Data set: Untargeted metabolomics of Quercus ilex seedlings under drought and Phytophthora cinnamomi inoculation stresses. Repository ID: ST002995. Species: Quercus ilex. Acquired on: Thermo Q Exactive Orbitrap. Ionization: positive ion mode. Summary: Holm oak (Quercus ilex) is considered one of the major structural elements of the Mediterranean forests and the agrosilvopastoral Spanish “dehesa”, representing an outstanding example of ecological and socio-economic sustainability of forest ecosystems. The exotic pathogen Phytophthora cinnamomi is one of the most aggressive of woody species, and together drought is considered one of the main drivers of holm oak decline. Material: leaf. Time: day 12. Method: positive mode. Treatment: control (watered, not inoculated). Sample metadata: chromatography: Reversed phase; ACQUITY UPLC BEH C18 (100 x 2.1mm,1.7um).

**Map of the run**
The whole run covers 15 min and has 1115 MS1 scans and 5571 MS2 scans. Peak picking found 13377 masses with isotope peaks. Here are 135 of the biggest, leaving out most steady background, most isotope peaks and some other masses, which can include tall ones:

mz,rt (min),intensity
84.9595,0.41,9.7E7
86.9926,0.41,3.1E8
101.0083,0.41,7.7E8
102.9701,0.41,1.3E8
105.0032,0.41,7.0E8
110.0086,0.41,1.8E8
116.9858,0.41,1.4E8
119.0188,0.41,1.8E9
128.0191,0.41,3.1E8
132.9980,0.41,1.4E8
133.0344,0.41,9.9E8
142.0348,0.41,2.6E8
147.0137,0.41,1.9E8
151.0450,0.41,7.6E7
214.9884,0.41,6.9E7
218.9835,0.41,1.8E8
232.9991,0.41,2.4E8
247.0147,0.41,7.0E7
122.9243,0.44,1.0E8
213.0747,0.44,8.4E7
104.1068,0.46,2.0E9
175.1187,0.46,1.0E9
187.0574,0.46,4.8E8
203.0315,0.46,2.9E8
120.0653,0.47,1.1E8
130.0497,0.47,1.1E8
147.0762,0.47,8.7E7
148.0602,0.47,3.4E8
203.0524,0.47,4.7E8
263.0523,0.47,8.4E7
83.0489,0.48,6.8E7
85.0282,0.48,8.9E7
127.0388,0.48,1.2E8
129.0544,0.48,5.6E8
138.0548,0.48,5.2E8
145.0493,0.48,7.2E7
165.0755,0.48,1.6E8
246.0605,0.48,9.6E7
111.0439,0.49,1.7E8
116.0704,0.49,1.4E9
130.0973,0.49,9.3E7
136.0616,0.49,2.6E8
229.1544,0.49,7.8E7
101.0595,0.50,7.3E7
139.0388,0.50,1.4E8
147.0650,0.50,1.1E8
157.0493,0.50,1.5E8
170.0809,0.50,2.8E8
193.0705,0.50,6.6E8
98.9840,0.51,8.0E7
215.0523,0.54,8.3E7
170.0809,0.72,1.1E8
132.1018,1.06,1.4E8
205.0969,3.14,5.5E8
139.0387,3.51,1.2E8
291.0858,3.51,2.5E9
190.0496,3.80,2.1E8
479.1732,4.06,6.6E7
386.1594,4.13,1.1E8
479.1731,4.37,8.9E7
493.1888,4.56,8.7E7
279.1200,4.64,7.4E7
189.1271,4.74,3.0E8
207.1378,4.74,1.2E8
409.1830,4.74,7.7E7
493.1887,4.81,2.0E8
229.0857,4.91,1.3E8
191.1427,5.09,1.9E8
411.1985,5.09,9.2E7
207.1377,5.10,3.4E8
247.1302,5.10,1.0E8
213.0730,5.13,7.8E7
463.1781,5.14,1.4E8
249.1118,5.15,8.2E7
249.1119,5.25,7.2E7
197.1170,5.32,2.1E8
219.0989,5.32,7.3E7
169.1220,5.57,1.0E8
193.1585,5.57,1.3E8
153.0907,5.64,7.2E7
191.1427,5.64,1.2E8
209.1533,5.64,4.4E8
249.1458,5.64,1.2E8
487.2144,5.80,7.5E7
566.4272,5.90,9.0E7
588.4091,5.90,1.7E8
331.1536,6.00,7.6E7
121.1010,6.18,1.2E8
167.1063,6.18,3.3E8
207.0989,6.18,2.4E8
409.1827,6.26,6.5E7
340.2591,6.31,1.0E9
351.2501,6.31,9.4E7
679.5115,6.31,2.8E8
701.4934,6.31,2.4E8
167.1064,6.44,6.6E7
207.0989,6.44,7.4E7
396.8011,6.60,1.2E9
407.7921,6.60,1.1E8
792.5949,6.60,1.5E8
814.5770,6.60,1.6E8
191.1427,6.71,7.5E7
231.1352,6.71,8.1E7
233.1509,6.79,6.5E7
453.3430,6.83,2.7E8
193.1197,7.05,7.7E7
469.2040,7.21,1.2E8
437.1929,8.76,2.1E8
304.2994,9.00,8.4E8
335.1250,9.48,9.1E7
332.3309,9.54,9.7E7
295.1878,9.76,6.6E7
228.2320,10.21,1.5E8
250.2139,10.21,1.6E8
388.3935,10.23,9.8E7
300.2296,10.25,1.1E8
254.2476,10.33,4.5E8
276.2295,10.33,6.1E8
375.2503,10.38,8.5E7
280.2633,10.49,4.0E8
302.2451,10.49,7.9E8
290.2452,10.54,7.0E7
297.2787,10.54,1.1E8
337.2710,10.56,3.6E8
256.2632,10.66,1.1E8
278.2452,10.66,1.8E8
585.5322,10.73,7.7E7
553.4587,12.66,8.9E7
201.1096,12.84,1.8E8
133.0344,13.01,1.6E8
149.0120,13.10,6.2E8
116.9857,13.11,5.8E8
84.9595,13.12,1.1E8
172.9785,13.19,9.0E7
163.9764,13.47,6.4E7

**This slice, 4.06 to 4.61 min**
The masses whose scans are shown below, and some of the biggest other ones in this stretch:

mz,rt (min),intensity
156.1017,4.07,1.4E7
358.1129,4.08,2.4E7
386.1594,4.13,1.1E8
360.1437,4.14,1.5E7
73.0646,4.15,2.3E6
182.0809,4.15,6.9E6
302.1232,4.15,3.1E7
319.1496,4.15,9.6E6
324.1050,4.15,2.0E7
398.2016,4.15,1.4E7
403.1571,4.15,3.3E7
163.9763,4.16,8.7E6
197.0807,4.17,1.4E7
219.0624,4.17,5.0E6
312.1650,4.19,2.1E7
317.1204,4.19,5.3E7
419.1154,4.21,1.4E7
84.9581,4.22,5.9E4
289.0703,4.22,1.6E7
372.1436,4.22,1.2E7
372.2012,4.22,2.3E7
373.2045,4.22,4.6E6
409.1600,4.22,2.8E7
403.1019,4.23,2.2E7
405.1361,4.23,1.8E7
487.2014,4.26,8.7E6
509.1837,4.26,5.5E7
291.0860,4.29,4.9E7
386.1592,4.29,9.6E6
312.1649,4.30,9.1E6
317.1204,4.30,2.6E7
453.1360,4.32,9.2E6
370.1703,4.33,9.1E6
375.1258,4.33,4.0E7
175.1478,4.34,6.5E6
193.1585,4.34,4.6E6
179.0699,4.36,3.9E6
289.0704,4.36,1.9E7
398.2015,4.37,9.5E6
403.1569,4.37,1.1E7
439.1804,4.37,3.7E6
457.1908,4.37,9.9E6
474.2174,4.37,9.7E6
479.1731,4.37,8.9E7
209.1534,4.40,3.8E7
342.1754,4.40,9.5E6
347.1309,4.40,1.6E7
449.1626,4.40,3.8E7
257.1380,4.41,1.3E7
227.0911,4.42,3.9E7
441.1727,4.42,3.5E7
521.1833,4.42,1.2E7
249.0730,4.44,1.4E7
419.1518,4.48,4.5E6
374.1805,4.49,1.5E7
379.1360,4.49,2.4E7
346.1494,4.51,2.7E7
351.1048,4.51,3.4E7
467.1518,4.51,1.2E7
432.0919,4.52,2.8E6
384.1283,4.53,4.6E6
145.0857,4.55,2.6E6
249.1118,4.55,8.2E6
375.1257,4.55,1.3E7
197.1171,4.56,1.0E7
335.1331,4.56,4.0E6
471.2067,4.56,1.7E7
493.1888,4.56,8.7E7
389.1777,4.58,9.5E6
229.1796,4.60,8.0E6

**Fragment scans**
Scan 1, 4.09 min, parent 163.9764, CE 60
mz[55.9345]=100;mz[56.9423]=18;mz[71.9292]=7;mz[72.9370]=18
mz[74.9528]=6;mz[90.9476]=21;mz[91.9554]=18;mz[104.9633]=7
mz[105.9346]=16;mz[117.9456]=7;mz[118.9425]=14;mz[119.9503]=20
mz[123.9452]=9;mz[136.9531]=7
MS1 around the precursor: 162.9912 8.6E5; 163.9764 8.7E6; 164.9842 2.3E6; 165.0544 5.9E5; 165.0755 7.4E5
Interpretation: Likely inorganic or metal-containing ion. (p = 0.80)

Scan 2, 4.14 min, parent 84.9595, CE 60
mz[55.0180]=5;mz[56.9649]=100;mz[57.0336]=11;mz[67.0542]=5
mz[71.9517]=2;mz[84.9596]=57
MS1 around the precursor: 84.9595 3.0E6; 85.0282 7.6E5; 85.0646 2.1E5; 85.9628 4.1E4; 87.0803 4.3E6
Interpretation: Likely inorganic or metal-containing ion. (p = 0.80)

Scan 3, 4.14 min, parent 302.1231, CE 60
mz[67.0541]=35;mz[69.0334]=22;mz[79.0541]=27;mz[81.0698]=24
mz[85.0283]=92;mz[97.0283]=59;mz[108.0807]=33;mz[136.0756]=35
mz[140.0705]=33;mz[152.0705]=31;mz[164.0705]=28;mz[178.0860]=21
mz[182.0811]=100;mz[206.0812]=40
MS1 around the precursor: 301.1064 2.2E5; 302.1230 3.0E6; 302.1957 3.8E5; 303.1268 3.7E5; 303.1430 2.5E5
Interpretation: Ion formula C13H20NO7+; adduct and structure open. (p = 0.99).
Assigned peaks: 67.0541: C5H7+; 69.0334: C4H5O+; 79.0541: C6H7+; 81.0698: C6H9+; 85.0283: C4H5O2+; 97.0283: C5H5O2+; 108.0807: C7H10N+; 136.0756: C8H10NO+; 140.0705: C7H10NO2+; 152.0705: C8H10NO2+; 164.0705: C9H10NO2+; 178.0860: C10H12NO2+; 182.0811: C9H12NO3+; 206.0812: C11H12NO3+

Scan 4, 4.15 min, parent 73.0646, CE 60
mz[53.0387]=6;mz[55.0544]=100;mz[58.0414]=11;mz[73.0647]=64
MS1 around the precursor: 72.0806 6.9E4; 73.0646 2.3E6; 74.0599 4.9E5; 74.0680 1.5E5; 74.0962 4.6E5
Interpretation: Likely formula C4H8O ([M+H]+, ion C4H9O+). (p = 0.95).
Structure candidates for C4H8O [M+H]+, most likely first: Butanone, CCC(C)=O, p=0.30; 2-methylpropanal, CC(C)C=O, p=0.11; something else, p=0.59
Assigned peaks: 55.0544: C4H7+ loss of H2O; 73.0647: C4H9O+ (precursor)

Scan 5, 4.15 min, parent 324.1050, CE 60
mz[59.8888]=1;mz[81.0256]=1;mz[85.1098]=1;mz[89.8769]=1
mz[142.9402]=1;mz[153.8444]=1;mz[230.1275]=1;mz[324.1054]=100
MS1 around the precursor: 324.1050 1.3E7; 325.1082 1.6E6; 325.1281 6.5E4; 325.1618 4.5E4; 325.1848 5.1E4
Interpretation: Elutes with scan 3, and the two masses fit one molecule, C13H19NO7, as [M+H]+ there and [M+Na]+ here. That would make the ion C13H19NNaO7+.

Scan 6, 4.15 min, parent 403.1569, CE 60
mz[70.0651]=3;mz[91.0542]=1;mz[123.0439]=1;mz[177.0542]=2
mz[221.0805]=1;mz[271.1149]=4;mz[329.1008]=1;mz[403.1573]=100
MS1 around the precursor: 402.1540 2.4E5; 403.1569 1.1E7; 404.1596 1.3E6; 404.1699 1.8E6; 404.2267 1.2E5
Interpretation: Neutral losses: C5H8O4 to 271.1149. Fragments with one fitting formula: 123.0439 C7H7O2+, 91.0542 C7H7+, 70.0651 C4H8N+.

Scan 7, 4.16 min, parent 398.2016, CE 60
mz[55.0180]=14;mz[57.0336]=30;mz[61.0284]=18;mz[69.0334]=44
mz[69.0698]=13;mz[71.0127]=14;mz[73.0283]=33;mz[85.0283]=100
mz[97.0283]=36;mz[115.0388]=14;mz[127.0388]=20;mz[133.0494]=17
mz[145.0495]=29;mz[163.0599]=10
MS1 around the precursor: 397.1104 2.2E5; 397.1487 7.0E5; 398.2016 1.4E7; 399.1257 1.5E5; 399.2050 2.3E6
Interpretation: [M+NH4]+ of C16H28O10; a weak lead is C=C(C)CCOC1OC(COC2OCC(O)C(O)C2O)C(O)C(O)C1O or something close to it. (p = 0.52). Likely class: Fatty Acyls.
Assigned peaks: 55.0180: C3H3O+; 57.0336: C3H5O+; 61.0284: C2H5O2+; 69.0334: C4H5O+; 69.0698: C5H9+; 71.0127: C3H3O2+; 73.0283: C3H5O2+; 85.0283: C4H5O2+; 97.0283: C5H5O2+; 115.0388: C5H7O3+; 127.0388: C6H7O3+; 133.0494: C5H9O4+; 145.0495: C6H9O4+; 163.0599: C6H11O5+

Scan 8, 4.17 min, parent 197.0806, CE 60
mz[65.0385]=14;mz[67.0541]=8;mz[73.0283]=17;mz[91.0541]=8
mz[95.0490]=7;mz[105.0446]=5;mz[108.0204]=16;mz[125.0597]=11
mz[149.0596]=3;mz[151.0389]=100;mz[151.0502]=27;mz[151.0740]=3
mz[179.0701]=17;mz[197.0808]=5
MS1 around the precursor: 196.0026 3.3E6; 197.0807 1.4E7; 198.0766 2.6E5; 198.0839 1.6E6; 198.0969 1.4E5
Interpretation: Tentatively beta-Hydroxypropiovanillone, COc1cc(C(=O)CCO)ccc1O (C10H12O4, [M+H]+). (p = 0.62).
Structure candidates for C10H12O4 [M+H]+, most likely first: beta-Hydroxypropiovanillone, COc1cc(C(=O)CCO)ccc1O, p=0.62; Ethyl vanillate, CCOC(=O)c1ccc(O)c(OC)c1, p=0.04; something else, p=0.34
Assigned peaks: 65.0385: C5H5+; 67.0541: C5H7+; 73.0283: C3H5O2+; 91.0541: C7H7+; 95.0490: C6H7O+; 108.0204: C6H4O2+•; 125.0597: C7H9O2+ loss of C3H4O2; 151.0389: C8H7O3+ loss of C2H6O; 179.0701: C10H11O3+ loss of H2O; 197.0808: C10H13O4+ (precursor)

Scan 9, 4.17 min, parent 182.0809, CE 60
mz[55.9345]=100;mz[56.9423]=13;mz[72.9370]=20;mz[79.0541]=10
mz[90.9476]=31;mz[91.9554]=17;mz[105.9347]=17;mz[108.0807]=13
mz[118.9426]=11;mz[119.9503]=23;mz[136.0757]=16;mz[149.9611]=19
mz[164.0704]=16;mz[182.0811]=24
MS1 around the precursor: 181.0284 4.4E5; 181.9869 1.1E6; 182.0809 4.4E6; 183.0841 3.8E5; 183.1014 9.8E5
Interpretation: Elutes with scan 3, whose fragments include this mass, so it may be a piece broken off in the ion source. Without that clue: Ion formula probably C9H12NO3+. This spectrum alone may not be enough to confirm it. Some main peaks are unassigned, so the spectrum may be mixed.

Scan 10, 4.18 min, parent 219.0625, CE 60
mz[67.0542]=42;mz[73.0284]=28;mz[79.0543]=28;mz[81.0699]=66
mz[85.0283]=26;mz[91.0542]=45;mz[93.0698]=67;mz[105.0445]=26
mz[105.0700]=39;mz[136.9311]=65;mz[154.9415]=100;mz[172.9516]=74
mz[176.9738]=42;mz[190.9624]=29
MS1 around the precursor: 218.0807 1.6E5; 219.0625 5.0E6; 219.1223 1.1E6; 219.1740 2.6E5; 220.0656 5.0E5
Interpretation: Comes out with scan 8, and the two masses fit one molecule, C10H12O4, as [M+H]+ there and [M+Na]+ here. So this ion is probably C10H12NaO4+.
Assigned peaks: 67.0542: C5H7+; 73.0284: C3H5O2+; 79.0543: C6H7+; 81.0699: C6H9+; 85.0283: C4H5O2+; 91.0542: C7H7+; 93.0698: C7H9+; 105.0700: C8H9+

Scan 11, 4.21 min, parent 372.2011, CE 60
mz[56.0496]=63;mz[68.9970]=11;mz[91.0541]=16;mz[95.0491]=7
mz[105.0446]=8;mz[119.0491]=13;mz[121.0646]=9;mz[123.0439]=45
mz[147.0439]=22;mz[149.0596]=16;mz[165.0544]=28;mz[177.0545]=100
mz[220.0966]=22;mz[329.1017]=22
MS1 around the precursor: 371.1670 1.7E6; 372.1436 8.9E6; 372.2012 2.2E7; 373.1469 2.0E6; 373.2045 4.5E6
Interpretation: Ion formula probably C18H30NO7+. (p = 0.53).
Assigned peaks: 56.0496: C3H6N+; 68.9970: C3HO2+; 91.0541: C7H7+; 95.0491: C6H7O+; 119.0491: C8H7O+; 121.0646: C8H9O+; 123.0439: C7H7O2+; 147.0439: C9H7O2+; 149.0596: C9H9O2+; 165.0544: C9H9O3+; 177.0545: C10H9O3+

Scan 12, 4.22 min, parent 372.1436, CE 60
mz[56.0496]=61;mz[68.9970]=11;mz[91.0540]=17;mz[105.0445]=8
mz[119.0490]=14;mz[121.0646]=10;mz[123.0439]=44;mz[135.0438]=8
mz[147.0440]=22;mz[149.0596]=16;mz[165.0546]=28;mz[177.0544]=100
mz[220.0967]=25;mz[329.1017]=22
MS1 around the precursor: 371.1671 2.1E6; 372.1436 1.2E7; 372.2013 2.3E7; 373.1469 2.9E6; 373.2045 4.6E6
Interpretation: Likely formula C20H21NO6 ([M+H]+, ion C20H22NO6+). (p = 0.78) The spectrum may be mixed.
Assigned peaks: 56.0496: C3H6N+; 68.9970: C3HO2+; 91.0540: C7H7+; 119.0490: C8H7O+; 121.0646: C8H9O+; 123.0439: C7H7O2+; 135.0438: C8H7O2+; 147.0440: C9H7O2+; 149.0596: C9H9O2+; 165.0546: C9H9O3+; 177.0544: C10H9O3+; 220.0967: C12H14NO3+; 329.1017: C18H17O6+ loss of C2H5N

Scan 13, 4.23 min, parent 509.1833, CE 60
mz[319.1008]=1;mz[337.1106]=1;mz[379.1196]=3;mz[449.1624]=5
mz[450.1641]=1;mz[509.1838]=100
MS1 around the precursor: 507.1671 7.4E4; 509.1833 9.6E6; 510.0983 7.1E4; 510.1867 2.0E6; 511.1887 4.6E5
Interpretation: Ion formula probably C19H34NaO14+. (p = 0.74).
Assigned peaks: 337.1106: C11H22NaO10+; 449.1624: C17H30NaO12+ loss of C2H4O2; 509.1838: C19H34NaO14+ (precursor)

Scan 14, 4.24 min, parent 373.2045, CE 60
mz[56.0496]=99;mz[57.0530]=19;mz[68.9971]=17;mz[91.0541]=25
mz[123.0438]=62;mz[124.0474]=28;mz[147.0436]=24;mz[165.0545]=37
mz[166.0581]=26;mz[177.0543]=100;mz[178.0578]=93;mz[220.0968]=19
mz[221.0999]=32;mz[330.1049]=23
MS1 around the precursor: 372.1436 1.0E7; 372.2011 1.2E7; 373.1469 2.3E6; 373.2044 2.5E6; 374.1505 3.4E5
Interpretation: Fragments with one fitting formula: 123.0438 C7H7O2+, 91.0541 C7H7+, 56.0496 C3H6N+. The spectrum may be mixed.

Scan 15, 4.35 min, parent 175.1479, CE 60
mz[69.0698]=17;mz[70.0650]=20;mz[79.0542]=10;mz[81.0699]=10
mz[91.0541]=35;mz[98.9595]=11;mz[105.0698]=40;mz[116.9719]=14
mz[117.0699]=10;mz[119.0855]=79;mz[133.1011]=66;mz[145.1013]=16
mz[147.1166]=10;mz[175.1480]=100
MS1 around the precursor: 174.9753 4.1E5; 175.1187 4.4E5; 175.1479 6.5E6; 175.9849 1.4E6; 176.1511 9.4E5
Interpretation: Neutral losses: C2H4 to 147.1166, C3H6 to 133.1011, C4H8 to 119.0855. Fragments with one fitting formula: 147.1166 C11H15+, 145.1013 C11H13+, 133.1011 C10H13+, 119.0855 C9H11+, 117.0699 C9H9+, 105.0698 C8H9+, 91.0541 C7H7+, 81.0699 C6H9+, 79.0542 C6H7+, 69.0698 C5H9+.

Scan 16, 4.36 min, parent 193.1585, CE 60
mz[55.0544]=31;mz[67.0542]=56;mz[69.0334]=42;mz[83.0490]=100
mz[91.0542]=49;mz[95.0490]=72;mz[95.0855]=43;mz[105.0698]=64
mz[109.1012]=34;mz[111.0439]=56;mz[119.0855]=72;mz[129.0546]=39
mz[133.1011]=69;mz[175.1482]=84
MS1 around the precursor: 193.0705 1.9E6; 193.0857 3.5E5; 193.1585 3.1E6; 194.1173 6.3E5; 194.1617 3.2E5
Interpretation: Likely formula C13H20O ([M+H]+, ion C13H21O+). (p = 0.76).
Assigned peaks: 55.0544: C4H7+; 67.0542: C5H7+; 69.0334: C4H5O+; 83.0490: C5H7O+; 91.0542: C7H7+; 95.0490: C6H7O+ loss of C7H14; 95.0855: C7H11+ loss of C6H10O; 105.0698: C8H9+ loss of C5H12O; 109.1012: C8H13+ loss of C5H8O; 119.0855: C9H11+ loss of C4H10O; 133.1011: C10H13+ loss of C3H8O; 175.1482: C13H19+ loss of H2O

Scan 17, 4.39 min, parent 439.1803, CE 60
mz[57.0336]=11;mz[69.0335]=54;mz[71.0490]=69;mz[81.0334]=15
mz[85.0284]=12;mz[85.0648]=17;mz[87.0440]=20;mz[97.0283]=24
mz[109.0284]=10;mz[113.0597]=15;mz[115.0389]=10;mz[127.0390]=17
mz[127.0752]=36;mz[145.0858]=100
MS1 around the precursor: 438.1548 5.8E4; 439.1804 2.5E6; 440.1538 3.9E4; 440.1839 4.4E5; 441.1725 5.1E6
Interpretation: Ion formula probably C18H31O12+. (p = 0.76).
Assigned peaks: 57.0336: C3H5O+; 69.0335: C4H5O+; 71.0490: C4H7O+; 81.0334: C5H5O+; 85.0284: C4H5O2+; 85.0648: C5H9O+; 87.0440: C4H7O2+; 97.0283: C5H5O2+; 109.0284: C6H5O2+; 113.0597: C6H9O2+; 115.0389: C5H7O3+; 127.0390: C6H7O3+; 127.0752: C7H11O2+; 145.0858: C7H13O3+

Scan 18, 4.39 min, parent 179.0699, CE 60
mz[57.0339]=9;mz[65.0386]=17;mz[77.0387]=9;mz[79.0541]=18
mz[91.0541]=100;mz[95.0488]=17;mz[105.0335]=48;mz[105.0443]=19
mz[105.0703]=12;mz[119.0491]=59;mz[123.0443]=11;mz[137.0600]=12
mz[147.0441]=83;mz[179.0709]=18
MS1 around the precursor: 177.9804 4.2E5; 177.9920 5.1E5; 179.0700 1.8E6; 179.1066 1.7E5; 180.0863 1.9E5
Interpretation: [M+H]+ of C10H10O3; a weak lead is Methyl 4-hydroxycinnamate, COC(=O)C=Cc1ccc(O)cc1 or something close to it. (p = 0.61).
Structure candidates for C10H10O3 [M+H]+, most likely first: Methyl 4-hydroxycinnamate, COC(=O)C=Cc1ccc(O)cc1, p=0.32; something else, p=0.68
Assigned peaks: 57.0339: C3H5O+; 65.0386: C5H5+; 77.0387: C6H5+; 79.0541: C6H7+; 91.0541: C7H7+ loss of C3H4O3; 95.0488: C6H7O+ loss of C4H4O2; 105.0335: C7H5O+ loss of C3H6O2; 105.0703: C8H9+ loss of C2H2O3; 119.0491: C8H7O+ loss of C2H4O2; 123.0443: C7H7O2+ loss of C3H4O; 137.0600: C8H9O2+ loss of C2H2O; 147.0441: C9H7O2+ loss of CH4O; 179.0709: C10H11O3+ (precursor)

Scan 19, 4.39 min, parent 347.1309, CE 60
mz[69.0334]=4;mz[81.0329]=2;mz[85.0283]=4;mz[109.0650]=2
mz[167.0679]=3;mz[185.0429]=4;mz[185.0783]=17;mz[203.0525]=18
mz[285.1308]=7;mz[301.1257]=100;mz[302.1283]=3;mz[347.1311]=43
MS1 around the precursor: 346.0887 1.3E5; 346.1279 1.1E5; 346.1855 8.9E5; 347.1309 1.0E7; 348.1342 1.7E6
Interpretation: Likely formula C13H24O9 ([M+Na]+, ion C13H24NaO9+). (p = 0.98).
Structure candidates for C13H24O9 [M+Na]+, most likely first: O=C(O)C(O)CCCCCOC1OC(CO)C(O)C(O)C1O (in silico), p=0.11; something else, p=0.89
Assigned peaks: 85.0283: C4H5O2+; 185.0783: C7H14NaO4+; 203.0525: C6H12NaO6+; 285.1308: C12H22NaO6+ loss of CH2O3; 301.1257: C12H22NaO7+ loss of CH2O2; 347.1311: C13H24NaO9+ (precursor)

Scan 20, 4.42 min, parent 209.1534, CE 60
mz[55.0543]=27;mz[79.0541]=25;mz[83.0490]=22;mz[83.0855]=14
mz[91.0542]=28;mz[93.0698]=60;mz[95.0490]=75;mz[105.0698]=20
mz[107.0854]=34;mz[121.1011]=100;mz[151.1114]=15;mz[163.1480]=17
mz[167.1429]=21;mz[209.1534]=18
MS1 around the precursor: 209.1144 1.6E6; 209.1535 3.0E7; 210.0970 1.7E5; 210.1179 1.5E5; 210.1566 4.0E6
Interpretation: Ion formula C13H21O2+; adduct and structure open. (p = 1.00).
Assigned peaks: 55.0543: C4H7+; 79.0541: C6H7+; 83.0490: C5H7O+; 83.0855: C6H11+; 91.0542: C7H7+; 93.0698: C7H9+; 95.0490: C6H7O+; 105.0698: C8H9+; 107.0854: C8H11+; 121.1011: C9H13+ loss of C4H8O2; 151.1114: C10H15O+ loss of C3H6O; 163.1480: C12H19+ loss of CH2O2; 167.1429: C11H19O+ loss of C2H2O; 209.1534: C13H21O2+ (precursor)

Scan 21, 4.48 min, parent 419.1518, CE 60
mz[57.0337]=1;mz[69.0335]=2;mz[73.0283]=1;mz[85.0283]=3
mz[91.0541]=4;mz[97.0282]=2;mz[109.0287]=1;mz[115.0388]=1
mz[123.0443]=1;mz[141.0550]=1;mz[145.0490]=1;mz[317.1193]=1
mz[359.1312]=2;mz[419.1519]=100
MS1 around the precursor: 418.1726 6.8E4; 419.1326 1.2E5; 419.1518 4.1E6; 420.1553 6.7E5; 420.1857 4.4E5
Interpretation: Neutral losses: C2H4O2 to 359.1312. Fragments with one fitting formula: 123.0443 C7H7O2+, 115.0388 C5H7O3+, 109.0287 C6H5O2+, 97.0282 C5H5O2+, 91.0541 C7H7+, 85.0283 C4H5O2+, 73.0283 C3H5O2+, 69.0335 C4H5O+, 57.0337 C3H5O+.

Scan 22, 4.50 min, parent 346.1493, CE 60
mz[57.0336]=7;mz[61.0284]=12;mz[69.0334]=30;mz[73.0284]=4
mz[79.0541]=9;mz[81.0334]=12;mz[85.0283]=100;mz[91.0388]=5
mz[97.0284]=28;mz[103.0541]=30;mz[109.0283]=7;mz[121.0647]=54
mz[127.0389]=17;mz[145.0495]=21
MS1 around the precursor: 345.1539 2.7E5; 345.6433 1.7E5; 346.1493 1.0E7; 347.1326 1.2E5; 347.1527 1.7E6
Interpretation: Likely formula C15H20O8 ([M+NH4]+, ion C15H24NO8+). (p = 1.00).
Structure candidates for C15H20O8 [M+NH4]+, most likely first: 3-phenyllactyl-glucose, O=C(OC1OC(CO)C(O)C(O)C1O)C(O)Cc1ccccc1, p=0.14; O=C(O)C(Cc1ccccc1)OC1OC(CO)C(O)C(O)C1O (in silico), p=0.06; O=C(O)C(COC1OC(CO)C(O)C(O)C1O)c1ccccc1, p=0.03; something else, p=0.77
Assigned peaks: 57.0336: C3H5O+; 61.0284: C2H5O2+; 69.0334: C4H5O+; 73.0284: C3H5O2+; 79.0541: C6H7+; 81.0334: C5H5O+; 85.0283: C4H5O2+; 91.0388: C3H7O3+; 97.0284: C5H5O2+; 103.0541: C8H7+; 109.0283: C6H5O2+; 121.0647: C8H9O+; 127.0389: C6H7O3+; 145.0495: C6H9O4+

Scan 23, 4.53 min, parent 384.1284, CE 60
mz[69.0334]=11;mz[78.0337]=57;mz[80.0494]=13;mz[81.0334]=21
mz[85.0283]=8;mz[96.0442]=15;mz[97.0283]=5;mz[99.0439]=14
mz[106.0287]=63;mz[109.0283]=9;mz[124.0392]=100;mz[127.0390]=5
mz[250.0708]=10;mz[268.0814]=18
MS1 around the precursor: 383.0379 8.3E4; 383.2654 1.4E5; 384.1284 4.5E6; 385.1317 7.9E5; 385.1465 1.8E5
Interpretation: Ion formula probably C17H22NO9+. (p = 0.89).
Assigned peaks: 69.0334: C4H5O+; 78.0337: C5H4N+; 80.0494: C5H6N+; 81.0334: C5H5O+; 85.0283: C4H5O2+; 96.0442: C5H6NO+; 97.0283: C5H5O2+; 99.0439: C5H7O2+; 106.0287: C6H4NO+; 109.0283: C6H5O2+; 124.0392: C6H6NO2+; 127.0390: C6H7O3+; 250.0708: C12H12NO5+; 268.0814: C12H14NO6+

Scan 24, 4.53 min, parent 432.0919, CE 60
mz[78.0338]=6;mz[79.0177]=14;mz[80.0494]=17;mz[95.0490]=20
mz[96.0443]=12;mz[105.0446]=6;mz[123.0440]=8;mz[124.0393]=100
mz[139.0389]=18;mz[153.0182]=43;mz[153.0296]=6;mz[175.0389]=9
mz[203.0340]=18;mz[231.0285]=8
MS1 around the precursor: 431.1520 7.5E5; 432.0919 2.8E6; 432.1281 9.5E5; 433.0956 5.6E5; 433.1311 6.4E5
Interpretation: Formula only (level 4): ion C20H18NO10+; adduct uncertain.
Assigned peaks: 79.0177: C5H3O+; 95.0490: C6H7O+; 123.0440: C7H7O2+; 139.0389: C7H7O3+; 153.0182: C7H5O4+; 175.0389: C10H7O3+; 203.0340: C11H7O4+; 231.0285: C12H7O5+

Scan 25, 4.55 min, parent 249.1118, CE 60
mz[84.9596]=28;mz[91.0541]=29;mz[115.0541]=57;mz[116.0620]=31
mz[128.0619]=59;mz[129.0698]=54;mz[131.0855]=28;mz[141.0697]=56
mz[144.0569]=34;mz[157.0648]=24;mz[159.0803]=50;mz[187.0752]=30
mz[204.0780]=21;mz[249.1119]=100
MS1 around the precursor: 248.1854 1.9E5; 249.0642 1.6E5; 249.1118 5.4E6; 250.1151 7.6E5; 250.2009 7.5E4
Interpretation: Ion formula C14H17O4+; adduct and structure open. (p = 1.00).
Assigned peaks: 91.0541: C7H7+; 115.0541: C9H7+; 116.0620: C9H8+•; 128.0619: C10H8+•; 129.0698: C10H9+; 131.0855: C10H11+; 141.0697: C11H9+; 144.0569: C10H8O+•; 157.0648: C11H9O+ loss of C3H8O3; 159.0803: C11H11O+ loss of C3H6O3; 187.0752: C12H11O2+ loss of C2H6O2; 204.0780: C12H12O3+•; 249.1119: C14H17O4+ (precursor)

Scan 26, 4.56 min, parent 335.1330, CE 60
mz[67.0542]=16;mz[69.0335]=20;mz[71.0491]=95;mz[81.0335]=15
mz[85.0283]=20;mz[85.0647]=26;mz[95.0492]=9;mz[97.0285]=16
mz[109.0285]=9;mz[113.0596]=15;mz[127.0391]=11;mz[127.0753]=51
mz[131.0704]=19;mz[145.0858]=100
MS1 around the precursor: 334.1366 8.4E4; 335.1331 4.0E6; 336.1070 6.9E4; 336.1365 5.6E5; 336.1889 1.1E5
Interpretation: Ion formula C14H23O9+; adduct and structure open. (p = 0.94).
Assigned peaks: 67.0542: C5H7+; 69.0335: C4H5O+; 71.0491: C4H7O+; 81.0335: C5H5O+; 85.0283: C4H5O2+; 85.0647: C5H9O+; 95.0492: C6H7O+; 97.0285: C5H5O2+; 109.0285: C6H5O2+; 113.0596: C6H9O2+; 127.0391: C6H7O3+; 127.0753: C7H11O2+; 131.0704: C6H11O3+; 145.0858: C7H13O3+

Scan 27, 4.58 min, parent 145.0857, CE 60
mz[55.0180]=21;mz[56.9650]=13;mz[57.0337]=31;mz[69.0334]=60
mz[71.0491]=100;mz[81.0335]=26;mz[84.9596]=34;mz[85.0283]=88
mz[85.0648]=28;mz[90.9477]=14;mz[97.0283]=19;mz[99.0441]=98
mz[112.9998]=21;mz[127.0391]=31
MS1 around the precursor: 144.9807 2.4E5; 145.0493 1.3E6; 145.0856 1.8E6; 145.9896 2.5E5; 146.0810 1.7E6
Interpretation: Likely formula C7H12O3 ([M+H]+, ion C7H13O3+). (p = 0.90) The spectrum may be mixed.
Assigned peaks: 55.0180: C3H3O+ loss of C4H10O2; 57.0337: C3H5O+ loss of C4H8O2; 69.0334: C4H5O+ loss of C3H8O2; 71.0491: C4H7O+ loss of C3H6O2; 81.0335: C5H5O+; 85.0283: C4H5O2+ loss of C3H8O; 85.0648: C5H9O+ loss of C2H4O2; 97.0283: C5H5O2+; 99.0441: C5H7O2+ loss of C2H6O

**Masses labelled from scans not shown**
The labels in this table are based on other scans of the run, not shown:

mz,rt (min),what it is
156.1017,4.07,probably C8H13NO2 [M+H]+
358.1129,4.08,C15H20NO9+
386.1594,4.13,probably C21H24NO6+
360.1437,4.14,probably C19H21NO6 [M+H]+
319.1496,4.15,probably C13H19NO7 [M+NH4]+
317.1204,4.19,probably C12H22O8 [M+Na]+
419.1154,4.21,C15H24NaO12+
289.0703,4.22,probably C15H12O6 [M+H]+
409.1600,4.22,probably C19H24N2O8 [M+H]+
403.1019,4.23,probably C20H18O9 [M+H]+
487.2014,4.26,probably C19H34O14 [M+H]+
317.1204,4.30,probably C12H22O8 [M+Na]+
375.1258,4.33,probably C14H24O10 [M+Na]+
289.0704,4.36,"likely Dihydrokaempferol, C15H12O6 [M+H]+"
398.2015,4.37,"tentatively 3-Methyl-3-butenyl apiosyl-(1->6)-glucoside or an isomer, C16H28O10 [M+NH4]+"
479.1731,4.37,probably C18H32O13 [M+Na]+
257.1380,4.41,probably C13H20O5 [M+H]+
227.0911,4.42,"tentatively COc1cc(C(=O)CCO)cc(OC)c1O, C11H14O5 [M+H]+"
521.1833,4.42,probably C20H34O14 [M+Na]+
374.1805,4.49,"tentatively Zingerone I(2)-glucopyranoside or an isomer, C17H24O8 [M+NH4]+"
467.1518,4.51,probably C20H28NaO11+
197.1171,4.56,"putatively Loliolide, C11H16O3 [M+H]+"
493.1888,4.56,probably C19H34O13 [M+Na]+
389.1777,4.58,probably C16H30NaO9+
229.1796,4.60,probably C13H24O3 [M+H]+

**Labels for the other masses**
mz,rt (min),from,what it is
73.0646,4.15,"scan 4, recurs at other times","probably C4H8O [M+H]+ (perhaps background, or a peak's tail)"
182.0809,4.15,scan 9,tentatively C9H12NO3+ (the spectrum may be mixed)
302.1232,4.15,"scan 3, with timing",probably [M+H]+ of the molecule that gives 319.1496 (C13H19NO7)
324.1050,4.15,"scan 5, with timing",probably [M+Na]+ of the molecule that gives 319.1496 (C13H19NO7)
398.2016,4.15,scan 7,"tentatively C=C(C)CCOC1OC(COC2OCC(O)C(O)C2O)C(O)C(O)C1O or an isomer, C16H28O10 [M+NH4]+"
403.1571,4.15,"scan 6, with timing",probably [M+Na]+ of the molecule that gives 398.2016 (tentatively C=C(C)CCOC1OC(COC2OCC(O)C(O)C2O)C(O)C(O)C1O or an isomer)
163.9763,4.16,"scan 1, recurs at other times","probably an inorganic or metal-containing ion (perhaps background, or a peak's tail)"
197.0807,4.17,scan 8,"tentatively beta-Hydroxypropiovanillone, C10H12O4 [M+H]+"
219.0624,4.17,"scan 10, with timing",probably [M+Na]+ of the molecule that gives 197.0807 (tentatively beta-Hydroxypropiovanillone)
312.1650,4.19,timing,probably [M+NH4]+ of the molecule that gives 317.1204 (C12H22O8)
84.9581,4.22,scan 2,probably an inorganic or metal-containing ion
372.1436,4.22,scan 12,probably C20H21NO6 [M+H]+ (the spectrum may be mixed)
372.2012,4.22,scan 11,tentatively C18H30NO7+
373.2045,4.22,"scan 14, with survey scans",probably an isotope peak of 372.2012
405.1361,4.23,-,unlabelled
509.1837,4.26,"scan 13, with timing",probably [M+Na]+ of the molecule that gives 487.2014 (C19H34O14)
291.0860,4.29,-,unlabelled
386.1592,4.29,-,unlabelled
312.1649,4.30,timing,probably [M+NH4]+ of the molecule that gives 317.1204 (C12H22O8)
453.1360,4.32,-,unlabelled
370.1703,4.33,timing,probably [M+NH4]+ of the molecule that gives 375.1258 (C14H24O10)
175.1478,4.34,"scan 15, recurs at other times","unlabelled (perhaps background, or a peak's tail)"
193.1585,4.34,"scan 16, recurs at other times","probably C13H20O [M+H]+ (perhaps background, or a peak's tail)"
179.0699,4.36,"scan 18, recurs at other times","tentatively Methyl 4-hydroxycinnamate or an isomer, C10H10O3 [M+H]+ (perhaps background, or a peak's tail)"
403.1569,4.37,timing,probably [M+Na]+ of the molecule that gives 398.2015 (tentatively 3-Methyl-3-butenyl apiosyl-(1->6)-glucoside or an isomer)
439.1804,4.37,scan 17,tentatively C18H31O12+
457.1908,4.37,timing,probably [M+H]+ of the molecule that gives 479.1731 (C18H32O13)
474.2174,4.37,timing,probably [M+NH4]+ of the molecule that gives 479.1731 (C18H32O13)
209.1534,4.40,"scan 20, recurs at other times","C13H21O2+ (perhaps background, or a peak's tail)"
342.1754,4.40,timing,probably [M+NH4]+ of the molecule that gives 347.1309 (C13H24O9)
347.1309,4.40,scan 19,probably C13H24O9 [M+Na]+
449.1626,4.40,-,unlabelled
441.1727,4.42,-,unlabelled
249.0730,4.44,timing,probably [M+Na]+ of the molecule that gives 227.0911 (tentatively COc1cc(C(=O)CCO)cc(OC)c1O)
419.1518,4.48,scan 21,unlabelled
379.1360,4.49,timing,probably [M+Na]+ of the molecule that gives 374.1805 (tentatively Zingerone I(2)-glucopyranoside or an isomer)
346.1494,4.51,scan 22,probably C15H20O8 [M+NH4]+
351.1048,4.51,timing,probably [M+Na]+ of the molecule that gives 346.1494 (C15H20O8)
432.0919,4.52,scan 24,C20H18NO10+
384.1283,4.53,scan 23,tentatively C17H22NO9+
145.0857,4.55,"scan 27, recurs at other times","probably C7H12O3 [M+H]+ (the spectrum may be mixed) (perhaps background, or a peak's tail)"
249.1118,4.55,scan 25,C14H17O4+
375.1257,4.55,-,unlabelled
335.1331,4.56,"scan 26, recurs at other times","C14H23O9+ (perhaps background, or a peak's tail)"
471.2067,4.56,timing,probably [M+H]+ of the molecule that gives 493.1888 (C19H34O13)

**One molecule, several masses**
- At 4.15 min, 2 masses probably come from one molecule, tentatively C=C(C)CCOC1OC(COC2OCC(O)C(O)C2O)C(O)C(O)C1O or an isomer (C16H28O10): 398.2016 [M+NH4]+ and 403.1571 [M+Na]+.
- At 4.15 min, 3 masses probably come from one molecule, C13H19NO7: 319.1496 [M+NH4]+, 302.1232 [M+H]+ and 324.1050 [M+Na]+.
- At 4.17 min, 2 masses probably come from one molecule, tentatively beta-Hydroxypropiovanillone (C10H12O4): 197.0807 [M+H]+ and 219.0624 [M+Na]+.
- At 4.19 min, 2 masses probably come from one molecule, C12H22O8: 317.1204 [M+Na]+ and 312.1650 [M+NH4]+.
- At 4.26 min, 2 masses probably come from one molecule, C19H34O14: 487.2014 [M+H]+ and 509.1837 [M+Na]+.
- At 4.30 min, 2 masses probably come from one molecule, C12H22O8: 317.1204 [M+Na]+ and 312.1649 [M+NH4]+.
- At 4.33 min, 2 masses probably come from one molecule, C14H24O10: 375.1258 [M+Na]+ and 370.1703 [M+NH4]+.
- At 4.37 min, 2 masses probably come from one molecule, tentatively 3-Methyl-3-butenyl apiosyl-(1->6)-glucoside or an isomer (C16H28O10): 398.2015 [M+NH4]+ and 403.1569 [M+Na]+.
- At 4.37 min, 3 masses probably come from one molecule, C18H32O13: 479.1731 [M+Na]+, 457.1908 [M+H]+ and 474.2174 [M+NH4]+.
- At 4.40 min, 2 masses probably come from one molecule, C13H24O9: 347.1309 [M+Na]+ and 342.1754 [M+NH4]+.
- At 4.42 min, 2 masses probably come from one molecule, tentatively COc1cc(C(=O)CCO)cc(OC)c1O (C11H14O5): 227.0911 [M+H]+ and 249.0730 [M+Na]+.
- At 4.49 min, 2 masses probably come from one molecule, tentatively Zingerone I(2)-glucopyranoside or an isomer (C17H24O8): 374.1805 [M+NH4]+ and 379.1360 [M+Na]+.
- At 4.51 min, 2 masses probably come from one molecule, C15H20O8: 346.1494 [M+NH4]+ and 351.1048 [M+Na]+.
- At 4.56 min, 2 masses probably come from one molecule, C19H34O13: 493.1888 [M+Na]+ and 471.2067 [M+H]+.